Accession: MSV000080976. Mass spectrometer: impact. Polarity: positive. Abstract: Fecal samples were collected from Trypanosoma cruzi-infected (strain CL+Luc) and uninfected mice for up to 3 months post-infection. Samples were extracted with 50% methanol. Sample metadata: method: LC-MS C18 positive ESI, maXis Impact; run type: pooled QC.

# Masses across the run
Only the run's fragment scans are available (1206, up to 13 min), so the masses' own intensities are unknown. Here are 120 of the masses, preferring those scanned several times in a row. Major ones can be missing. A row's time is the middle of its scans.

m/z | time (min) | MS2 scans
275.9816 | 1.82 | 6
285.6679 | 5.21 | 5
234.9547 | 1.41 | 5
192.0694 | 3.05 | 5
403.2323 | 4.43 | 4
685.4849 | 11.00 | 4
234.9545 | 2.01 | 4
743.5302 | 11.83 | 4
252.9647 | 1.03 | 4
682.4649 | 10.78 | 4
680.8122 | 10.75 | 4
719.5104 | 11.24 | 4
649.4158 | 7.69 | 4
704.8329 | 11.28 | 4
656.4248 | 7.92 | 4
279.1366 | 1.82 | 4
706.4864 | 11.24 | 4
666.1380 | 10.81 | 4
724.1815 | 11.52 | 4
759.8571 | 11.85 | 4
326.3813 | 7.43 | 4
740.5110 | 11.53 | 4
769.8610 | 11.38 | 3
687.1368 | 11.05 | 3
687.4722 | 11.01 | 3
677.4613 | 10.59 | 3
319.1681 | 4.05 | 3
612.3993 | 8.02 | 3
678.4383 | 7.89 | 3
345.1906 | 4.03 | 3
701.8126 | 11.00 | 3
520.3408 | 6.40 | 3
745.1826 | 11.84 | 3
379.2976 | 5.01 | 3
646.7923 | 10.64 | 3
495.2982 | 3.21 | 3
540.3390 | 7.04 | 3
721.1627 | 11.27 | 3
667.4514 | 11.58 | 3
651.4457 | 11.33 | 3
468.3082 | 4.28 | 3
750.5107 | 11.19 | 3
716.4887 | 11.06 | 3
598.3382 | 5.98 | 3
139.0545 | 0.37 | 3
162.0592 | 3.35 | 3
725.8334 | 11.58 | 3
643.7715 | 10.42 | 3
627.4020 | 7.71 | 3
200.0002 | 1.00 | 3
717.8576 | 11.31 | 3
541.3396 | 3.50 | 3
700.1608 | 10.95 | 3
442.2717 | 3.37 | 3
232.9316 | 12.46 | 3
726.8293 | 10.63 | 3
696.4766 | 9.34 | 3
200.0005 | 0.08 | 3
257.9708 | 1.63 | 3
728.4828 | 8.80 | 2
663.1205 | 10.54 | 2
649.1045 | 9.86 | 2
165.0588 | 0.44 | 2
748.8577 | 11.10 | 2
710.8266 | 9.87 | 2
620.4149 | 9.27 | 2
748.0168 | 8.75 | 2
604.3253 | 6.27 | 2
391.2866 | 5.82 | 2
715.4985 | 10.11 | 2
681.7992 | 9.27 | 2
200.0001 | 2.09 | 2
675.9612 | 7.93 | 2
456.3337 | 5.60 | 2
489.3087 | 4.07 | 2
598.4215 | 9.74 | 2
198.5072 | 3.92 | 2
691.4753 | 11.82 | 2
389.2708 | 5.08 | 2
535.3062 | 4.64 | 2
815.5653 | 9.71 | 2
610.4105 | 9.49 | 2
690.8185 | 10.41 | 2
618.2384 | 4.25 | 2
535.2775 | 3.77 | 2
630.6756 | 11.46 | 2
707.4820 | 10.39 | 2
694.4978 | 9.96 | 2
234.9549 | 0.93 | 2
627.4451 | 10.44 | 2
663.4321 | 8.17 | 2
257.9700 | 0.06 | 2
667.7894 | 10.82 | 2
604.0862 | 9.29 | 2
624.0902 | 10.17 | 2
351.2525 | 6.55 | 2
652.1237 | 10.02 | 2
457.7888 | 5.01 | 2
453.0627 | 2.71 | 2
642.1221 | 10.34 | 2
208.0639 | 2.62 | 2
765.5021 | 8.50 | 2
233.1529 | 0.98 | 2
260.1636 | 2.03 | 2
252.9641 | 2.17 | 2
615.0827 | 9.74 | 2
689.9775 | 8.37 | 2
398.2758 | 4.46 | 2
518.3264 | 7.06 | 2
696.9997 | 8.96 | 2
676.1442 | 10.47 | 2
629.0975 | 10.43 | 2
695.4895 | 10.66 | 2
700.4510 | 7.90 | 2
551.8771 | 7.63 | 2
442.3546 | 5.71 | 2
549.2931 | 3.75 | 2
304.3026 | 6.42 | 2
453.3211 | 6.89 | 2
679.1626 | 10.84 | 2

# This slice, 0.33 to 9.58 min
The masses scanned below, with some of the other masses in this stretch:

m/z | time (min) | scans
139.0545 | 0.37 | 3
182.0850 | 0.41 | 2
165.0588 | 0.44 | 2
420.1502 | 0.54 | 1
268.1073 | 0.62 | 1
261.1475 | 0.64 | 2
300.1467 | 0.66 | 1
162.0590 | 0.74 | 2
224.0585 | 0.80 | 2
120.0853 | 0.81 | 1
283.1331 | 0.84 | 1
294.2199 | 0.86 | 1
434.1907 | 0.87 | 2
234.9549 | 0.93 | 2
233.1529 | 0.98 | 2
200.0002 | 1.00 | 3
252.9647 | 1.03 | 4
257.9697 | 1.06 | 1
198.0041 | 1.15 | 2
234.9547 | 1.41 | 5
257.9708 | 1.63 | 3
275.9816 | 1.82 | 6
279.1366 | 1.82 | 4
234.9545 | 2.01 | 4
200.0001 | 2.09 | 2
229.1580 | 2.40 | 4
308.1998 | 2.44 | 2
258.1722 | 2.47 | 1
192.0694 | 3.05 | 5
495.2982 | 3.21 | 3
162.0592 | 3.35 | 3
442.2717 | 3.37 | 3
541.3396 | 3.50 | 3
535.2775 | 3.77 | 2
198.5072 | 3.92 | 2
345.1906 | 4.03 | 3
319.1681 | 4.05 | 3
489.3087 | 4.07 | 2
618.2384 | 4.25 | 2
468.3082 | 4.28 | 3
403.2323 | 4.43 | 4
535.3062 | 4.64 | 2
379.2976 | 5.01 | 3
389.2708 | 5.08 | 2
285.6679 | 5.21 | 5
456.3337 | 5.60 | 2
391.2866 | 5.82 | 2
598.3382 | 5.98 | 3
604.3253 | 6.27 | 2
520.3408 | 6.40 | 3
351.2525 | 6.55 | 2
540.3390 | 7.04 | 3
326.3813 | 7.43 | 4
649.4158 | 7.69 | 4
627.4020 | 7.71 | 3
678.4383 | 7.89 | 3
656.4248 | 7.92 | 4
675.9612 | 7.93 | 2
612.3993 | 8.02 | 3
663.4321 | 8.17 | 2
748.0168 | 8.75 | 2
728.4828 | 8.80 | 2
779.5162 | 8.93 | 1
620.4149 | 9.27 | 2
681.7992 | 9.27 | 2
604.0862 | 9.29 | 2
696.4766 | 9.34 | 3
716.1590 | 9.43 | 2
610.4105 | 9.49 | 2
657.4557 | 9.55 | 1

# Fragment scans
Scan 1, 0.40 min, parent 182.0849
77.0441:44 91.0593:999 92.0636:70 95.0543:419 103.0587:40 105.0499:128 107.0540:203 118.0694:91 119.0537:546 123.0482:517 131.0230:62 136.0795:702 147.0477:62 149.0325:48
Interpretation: Precursor loses CH2O2 to 136.0795. Candidate ion formulas, none certain: C6H16NO3S+ 0.88. Top candidate: [M+H]+ of C6H15NO3S. If C6H16NO3S+: fragments: 147.0477 C6H11O2S+, 136.0795 C5H14NOS+, 123.0482 C4H11O2S+, 119.0537 C5H11OS+, 118.0694 C5H12NS+, 107.0540 C4H11OS+, 103.0587 C5H11S+, 91.0593 C4H11S+.

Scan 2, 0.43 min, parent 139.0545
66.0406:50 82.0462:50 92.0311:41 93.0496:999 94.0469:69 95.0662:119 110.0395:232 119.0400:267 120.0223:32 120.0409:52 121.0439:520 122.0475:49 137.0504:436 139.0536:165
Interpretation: Precursor loses H2O to 121.0439, CH2O2 to 93.0496.

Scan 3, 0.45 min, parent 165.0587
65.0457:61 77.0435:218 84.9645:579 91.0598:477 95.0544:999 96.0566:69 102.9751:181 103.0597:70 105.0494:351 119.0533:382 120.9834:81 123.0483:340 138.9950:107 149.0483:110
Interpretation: Reads as inorganic or metal-containing ion. A better scan would help confirm this. (p = 0.69)

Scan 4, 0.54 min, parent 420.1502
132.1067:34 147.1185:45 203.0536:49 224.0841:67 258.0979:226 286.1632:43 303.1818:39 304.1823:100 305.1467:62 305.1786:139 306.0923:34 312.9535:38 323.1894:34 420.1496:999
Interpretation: Best ion formula, uncertain: C15H27NNaO11+. A better scan would help confirm this. (p = 0.77).
Annotated peaks:
  420.1496 precursor
  286.1632 C12H25NNaO5+
  203.0536 C6H12NaO6+
  147.1185 C11H15+
Structure candidates for C15H27NO11 [M+Na]+, most likely first:
  beta-Galp-(1->4)-GlcpNAc-OMe, COC1OC(CO)C(OC2OC(CO)C(O)C(O)C2O)C(O)C1NC(C)=O 9%
  COCC1OC(O)C(NC(C)=O)C(OC2OC(CO)C(O)C(O)C2O)C1O 7%
  COC1OC(CO)C(O)C(OC2OC(CO)C(O)C(O)C2O)C1NC(C)=O 4%
  COC1OC(COC2OC(CO)C(O)C(O)C2O)C(O)C(O)C1NC(C)=O 4%
  COC1OC(CNC(C)=O)C(OC2OC(CO)C(O)C(O)C2O)C(O)C1O 3%
  other 73%

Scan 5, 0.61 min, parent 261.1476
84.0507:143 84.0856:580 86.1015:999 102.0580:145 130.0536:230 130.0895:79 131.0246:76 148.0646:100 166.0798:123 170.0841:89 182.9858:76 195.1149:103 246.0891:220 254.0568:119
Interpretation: Best ion formula, uncertain: C11H21N2O5+. A better scan would help confirm this. Much of the strong signal is not assigned to this ion.

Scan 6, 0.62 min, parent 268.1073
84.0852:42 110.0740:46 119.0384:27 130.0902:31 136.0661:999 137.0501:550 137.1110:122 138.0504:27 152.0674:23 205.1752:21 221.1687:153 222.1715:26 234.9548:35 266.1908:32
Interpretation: Best ion formula, uncertain: C10H14N5O4+. A better scan would help confirm this. Much of the strong signal is not assigned to this ion.

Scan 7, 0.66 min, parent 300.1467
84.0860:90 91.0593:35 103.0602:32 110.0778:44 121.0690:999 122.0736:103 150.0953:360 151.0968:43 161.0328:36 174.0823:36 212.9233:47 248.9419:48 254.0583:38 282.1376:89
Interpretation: Composition C14H22NO6+; not identified further. A better scan would help confirm this. Much of the strong signal is not assigned to this ion.

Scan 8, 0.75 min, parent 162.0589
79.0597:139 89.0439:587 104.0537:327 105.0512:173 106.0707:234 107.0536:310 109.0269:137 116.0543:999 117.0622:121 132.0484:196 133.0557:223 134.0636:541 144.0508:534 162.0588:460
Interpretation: Likely formula C6H11NO2S ([M+H]+, ion C6H12NO2S+). A better scan would help confirm this. (p = 0.80).
Annotated peaks:
  162.0588 precursor
  134.0636 C5H12NOS+
  132.0484 C5H10NOS+
  116.0543 C5H10NS+
  107.0536 C4H11OS+
  104.0537 C4H10NS+
  89.0439 C4H9S+

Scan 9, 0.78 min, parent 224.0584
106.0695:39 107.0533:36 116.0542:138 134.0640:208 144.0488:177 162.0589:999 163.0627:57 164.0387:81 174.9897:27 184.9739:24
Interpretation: Candidate ion formulas, none certain: C7H14NO5S+ 0.52. Top candidate: [M+H]+ of C7H13NO5S. If C7H14NO5S+: assigned ions: 164.0387 C5H10NO3S+, 162.0589 C6H12NO2S+, 144.0488 C6H10NOS+, 134.0640 C5H12NOS+, 116.0542 C5H10NS+.

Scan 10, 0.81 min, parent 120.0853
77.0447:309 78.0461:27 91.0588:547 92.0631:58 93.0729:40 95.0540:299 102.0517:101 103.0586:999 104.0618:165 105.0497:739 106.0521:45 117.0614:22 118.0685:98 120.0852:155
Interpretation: Best ion formula, uncertain: C5H14NS+. This spectrum alone may not be enough to confirm it. (p = 0.74).
Annotated peaks:
  120.0852 precursor
  103.0586 C5H11S+
  91.0588 C4H11S+

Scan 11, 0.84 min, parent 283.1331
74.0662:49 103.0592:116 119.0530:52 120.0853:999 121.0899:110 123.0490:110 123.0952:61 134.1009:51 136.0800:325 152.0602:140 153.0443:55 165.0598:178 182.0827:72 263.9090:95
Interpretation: Candidate ion formulas, none certain: C10H23N2O5S+ 0.11.

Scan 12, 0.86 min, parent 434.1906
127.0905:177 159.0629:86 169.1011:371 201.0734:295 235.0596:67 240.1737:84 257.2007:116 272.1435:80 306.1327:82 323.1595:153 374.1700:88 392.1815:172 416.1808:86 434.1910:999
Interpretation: Likely formula C17H31N5O4S2 ([M+H]+, ion C17H32N5O4S2+). (p = 0.84).
Annotated peaks:
  434.1910 precursor
  416.1808 C17H30N5O3S2+
  392.1815 C15H30N5O3S2+
  374.1700 C15H28N5O2S2+
  323.1595 C12H27N4O2S2+
  306.1327 C12H24N3O2S2+
  201.0734 C13H13S+
  169.1011 C13H13+

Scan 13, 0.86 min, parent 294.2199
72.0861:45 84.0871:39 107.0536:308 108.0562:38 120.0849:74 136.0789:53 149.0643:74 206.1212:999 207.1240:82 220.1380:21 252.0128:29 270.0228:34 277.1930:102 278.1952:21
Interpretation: Best ion formula, uncertain: C16H28N3O2+. A better scan would help confirm this. Much of the strong signal is not assigned to this ion.

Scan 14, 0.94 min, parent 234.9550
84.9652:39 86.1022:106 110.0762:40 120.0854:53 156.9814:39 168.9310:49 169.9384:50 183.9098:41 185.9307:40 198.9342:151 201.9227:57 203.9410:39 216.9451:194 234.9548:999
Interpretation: Reads as inorganic or metal-containing ion. A better scan would help confirm this. (p = 0.78)

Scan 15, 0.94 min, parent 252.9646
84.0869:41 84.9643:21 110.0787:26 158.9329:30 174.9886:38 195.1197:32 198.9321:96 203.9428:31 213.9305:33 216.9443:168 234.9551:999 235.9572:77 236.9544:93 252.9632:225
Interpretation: Reads as inorganic or metal-containing ion. (p = 0.80)

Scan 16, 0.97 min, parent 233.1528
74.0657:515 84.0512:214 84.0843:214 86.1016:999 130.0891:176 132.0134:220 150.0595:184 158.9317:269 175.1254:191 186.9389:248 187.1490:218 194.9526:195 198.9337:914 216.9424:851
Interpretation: Best ion formula, uncertain: C10H21N2O4+. A better scan would help confirm this. Much of the strong signal is not assigned to this ion.

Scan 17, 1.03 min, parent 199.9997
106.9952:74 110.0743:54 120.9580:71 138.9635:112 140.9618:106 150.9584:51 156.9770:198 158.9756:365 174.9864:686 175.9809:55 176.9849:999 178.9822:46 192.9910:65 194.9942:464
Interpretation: Reads as inorganic or metal-containing ion. (p = 0.80)

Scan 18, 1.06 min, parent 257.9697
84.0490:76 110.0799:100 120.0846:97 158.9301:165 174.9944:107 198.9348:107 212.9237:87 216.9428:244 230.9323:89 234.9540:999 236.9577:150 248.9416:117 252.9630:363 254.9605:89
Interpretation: Reads as inorganic or metal-containing ion. (p = 0.80)

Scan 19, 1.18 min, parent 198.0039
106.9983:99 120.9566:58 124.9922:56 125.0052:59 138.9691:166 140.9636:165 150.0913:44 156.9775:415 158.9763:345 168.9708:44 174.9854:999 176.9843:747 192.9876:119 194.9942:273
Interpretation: Reads as inorganic or metal-containing ion. (p = 0.80)

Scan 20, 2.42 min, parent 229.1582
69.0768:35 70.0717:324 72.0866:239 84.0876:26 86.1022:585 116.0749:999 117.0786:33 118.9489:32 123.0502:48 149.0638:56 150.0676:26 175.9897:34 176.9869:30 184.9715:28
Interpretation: Best ion formula, uncertain: C16H21O+. Possibly formed in the source. Much of the strong signal is not assigned to this ion.

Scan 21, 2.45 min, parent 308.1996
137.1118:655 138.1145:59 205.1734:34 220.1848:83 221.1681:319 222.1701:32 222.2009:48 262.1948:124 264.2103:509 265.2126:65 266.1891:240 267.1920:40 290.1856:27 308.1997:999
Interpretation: Likely formula C16H25N3O3 ([M+H]+, ion C16H26N3O3+). A better scan would help confirm this. (p = 0.79).
Annotated peaks:
  308.1997 precursor
  290.1856 C16H24N3O2+
  266.1891 C14H24N3O2+
  264.2103 C15H26N3O+
  262.1948 C15H24N3O+
  221.1681 C13H21N2O+

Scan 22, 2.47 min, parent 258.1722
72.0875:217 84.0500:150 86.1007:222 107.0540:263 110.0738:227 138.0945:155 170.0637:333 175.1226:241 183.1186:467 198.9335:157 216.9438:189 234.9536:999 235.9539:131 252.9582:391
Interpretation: Best ion formula, uncertain: C13H24NO4+. This spectrum alone may not be enough to confirm it. Much of the strong signal is not assigned to this ion.

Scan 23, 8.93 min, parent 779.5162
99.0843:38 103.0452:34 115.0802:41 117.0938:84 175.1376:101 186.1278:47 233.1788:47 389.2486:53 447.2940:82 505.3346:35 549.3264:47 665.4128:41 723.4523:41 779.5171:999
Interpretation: Precursor loses C4H8 to 723.4523.

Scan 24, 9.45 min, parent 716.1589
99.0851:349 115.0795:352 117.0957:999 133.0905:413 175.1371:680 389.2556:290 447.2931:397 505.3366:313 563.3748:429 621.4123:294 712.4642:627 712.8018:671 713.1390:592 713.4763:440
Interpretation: Unknown.

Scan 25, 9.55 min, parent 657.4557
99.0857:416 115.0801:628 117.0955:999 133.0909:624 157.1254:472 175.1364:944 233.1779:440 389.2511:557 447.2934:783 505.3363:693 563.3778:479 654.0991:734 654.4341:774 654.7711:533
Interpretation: Best ion formula, uncertain: C34H66NaO10+. This spectrum alone may not be enough to confirm it. Much of the strong signal is not assigned to this ion.

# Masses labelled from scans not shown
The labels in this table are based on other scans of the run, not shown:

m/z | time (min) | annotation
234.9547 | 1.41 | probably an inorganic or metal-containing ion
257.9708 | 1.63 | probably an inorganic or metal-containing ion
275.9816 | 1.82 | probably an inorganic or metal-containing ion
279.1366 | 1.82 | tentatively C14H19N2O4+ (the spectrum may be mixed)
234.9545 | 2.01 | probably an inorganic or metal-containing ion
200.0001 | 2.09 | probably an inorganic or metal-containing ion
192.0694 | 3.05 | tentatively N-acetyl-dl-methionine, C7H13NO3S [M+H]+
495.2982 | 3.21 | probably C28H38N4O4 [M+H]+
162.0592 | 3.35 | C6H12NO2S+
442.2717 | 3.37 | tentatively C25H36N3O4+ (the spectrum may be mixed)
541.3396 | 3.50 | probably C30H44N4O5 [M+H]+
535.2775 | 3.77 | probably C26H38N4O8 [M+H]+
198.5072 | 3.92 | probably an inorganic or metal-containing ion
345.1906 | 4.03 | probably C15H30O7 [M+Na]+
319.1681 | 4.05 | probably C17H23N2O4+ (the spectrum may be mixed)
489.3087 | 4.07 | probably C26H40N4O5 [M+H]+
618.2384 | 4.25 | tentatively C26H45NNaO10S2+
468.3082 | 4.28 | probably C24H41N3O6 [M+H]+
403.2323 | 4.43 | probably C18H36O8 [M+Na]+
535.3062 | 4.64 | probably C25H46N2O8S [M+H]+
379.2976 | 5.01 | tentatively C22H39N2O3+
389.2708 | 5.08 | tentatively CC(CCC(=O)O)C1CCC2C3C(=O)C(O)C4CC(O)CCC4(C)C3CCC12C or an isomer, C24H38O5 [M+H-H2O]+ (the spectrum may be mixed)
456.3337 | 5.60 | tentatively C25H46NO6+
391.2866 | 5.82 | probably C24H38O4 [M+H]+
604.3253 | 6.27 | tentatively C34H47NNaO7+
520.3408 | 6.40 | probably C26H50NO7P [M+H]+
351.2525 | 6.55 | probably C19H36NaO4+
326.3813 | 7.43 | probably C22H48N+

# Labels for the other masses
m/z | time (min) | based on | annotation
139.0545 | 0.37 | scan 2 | unknown
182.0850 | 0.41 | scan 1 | unknown
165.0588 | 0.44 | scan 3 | probably an inorganic or metal-containing ion
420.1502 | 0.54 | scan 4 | tentatively C15H27NNaO11+
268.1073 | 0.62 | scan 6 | tentatively C10H14N5O4+ (the spectrum may be mixed)
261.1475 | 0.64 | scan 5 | tentatively C11H21N2O5+ (the spectrum may be mixed)
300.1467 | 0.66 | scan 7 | probably C14H22NO6+ (the spectrum may be mixed)
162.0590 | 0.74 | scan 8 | probably C6H11NO2S [M+H]+
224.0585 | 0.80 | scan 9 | unknown
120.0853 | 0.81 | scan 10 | tentatively C5H14NS+
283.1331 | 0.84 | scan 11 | unknown
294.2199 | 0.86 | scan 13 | tentatively C16H28N3O2+ (the spectrum may be mixed)
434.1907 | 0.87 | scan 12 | probably C17H31N5O4S2 [M+H]+
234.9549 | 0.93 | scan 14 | probably an inorganic or metal-containing ion
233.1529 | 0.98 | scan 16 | tentatively C10H21N2O4+ (the spectrum may be mixed)
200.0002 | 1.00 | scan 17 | probably an inorganic or metal-containing ion
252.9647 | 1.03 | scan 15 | probably an inorganic or metal-containing ion
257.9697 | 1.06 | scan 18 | probably an inorganic or metal-containing ion
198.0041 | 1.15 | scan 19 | probably an inorganic or metal-containing ion
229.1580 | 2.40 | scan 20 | tentatively C16H21O+ (the spectrum may be mixed)
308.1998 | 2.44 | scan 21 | probably C16H25N3O3 [M+H]+
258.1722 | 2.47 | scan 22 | tentatively C13H24NO4+ (the spectrum may be mixed)
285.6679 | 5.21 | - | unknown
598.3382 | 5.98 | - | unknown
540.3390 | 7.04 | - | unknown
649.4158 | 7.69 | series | likely a PEG-type polymer or detergent, in a series with steps of C2H4O
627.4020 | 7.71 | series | likely a PEG-type polymer or detergent, in a series with steps of C2H4O
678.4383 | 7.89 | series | likely a PEG-type polymer or detergent, in a series with steps of C2H4O
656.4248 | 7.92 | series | likely a PEG-type polymer or detergent, in a series with steps of C2H4O
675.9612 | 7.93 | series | likely a PEG-type polymer or detergent, in a series with steps of C2H4O
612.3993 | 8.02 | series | likely a PEG-type polymer or detergent, in a series with steps of C2H4O
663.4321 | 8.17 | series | likely a PEG-type polymer or detergent, in a series with steps of C2H4O
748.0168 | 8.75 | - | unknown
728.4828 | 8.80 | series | likely a PEG-type polymer or detergent, in a series with steps of C2H4O
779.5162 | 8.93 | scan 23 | unknown
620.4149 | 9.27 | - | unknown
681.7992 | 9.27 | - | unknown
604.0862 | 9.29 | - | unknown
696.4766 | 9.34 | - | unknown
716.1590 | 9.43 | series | likely a PEG-type polymer or detergent, in a series with steps of C2H4O
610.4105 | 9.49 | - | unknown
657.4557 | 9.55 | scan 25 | tentatively C34H66NaO10+ (the spectrum may be mixed), in a PEG-type series, so probably a contaminant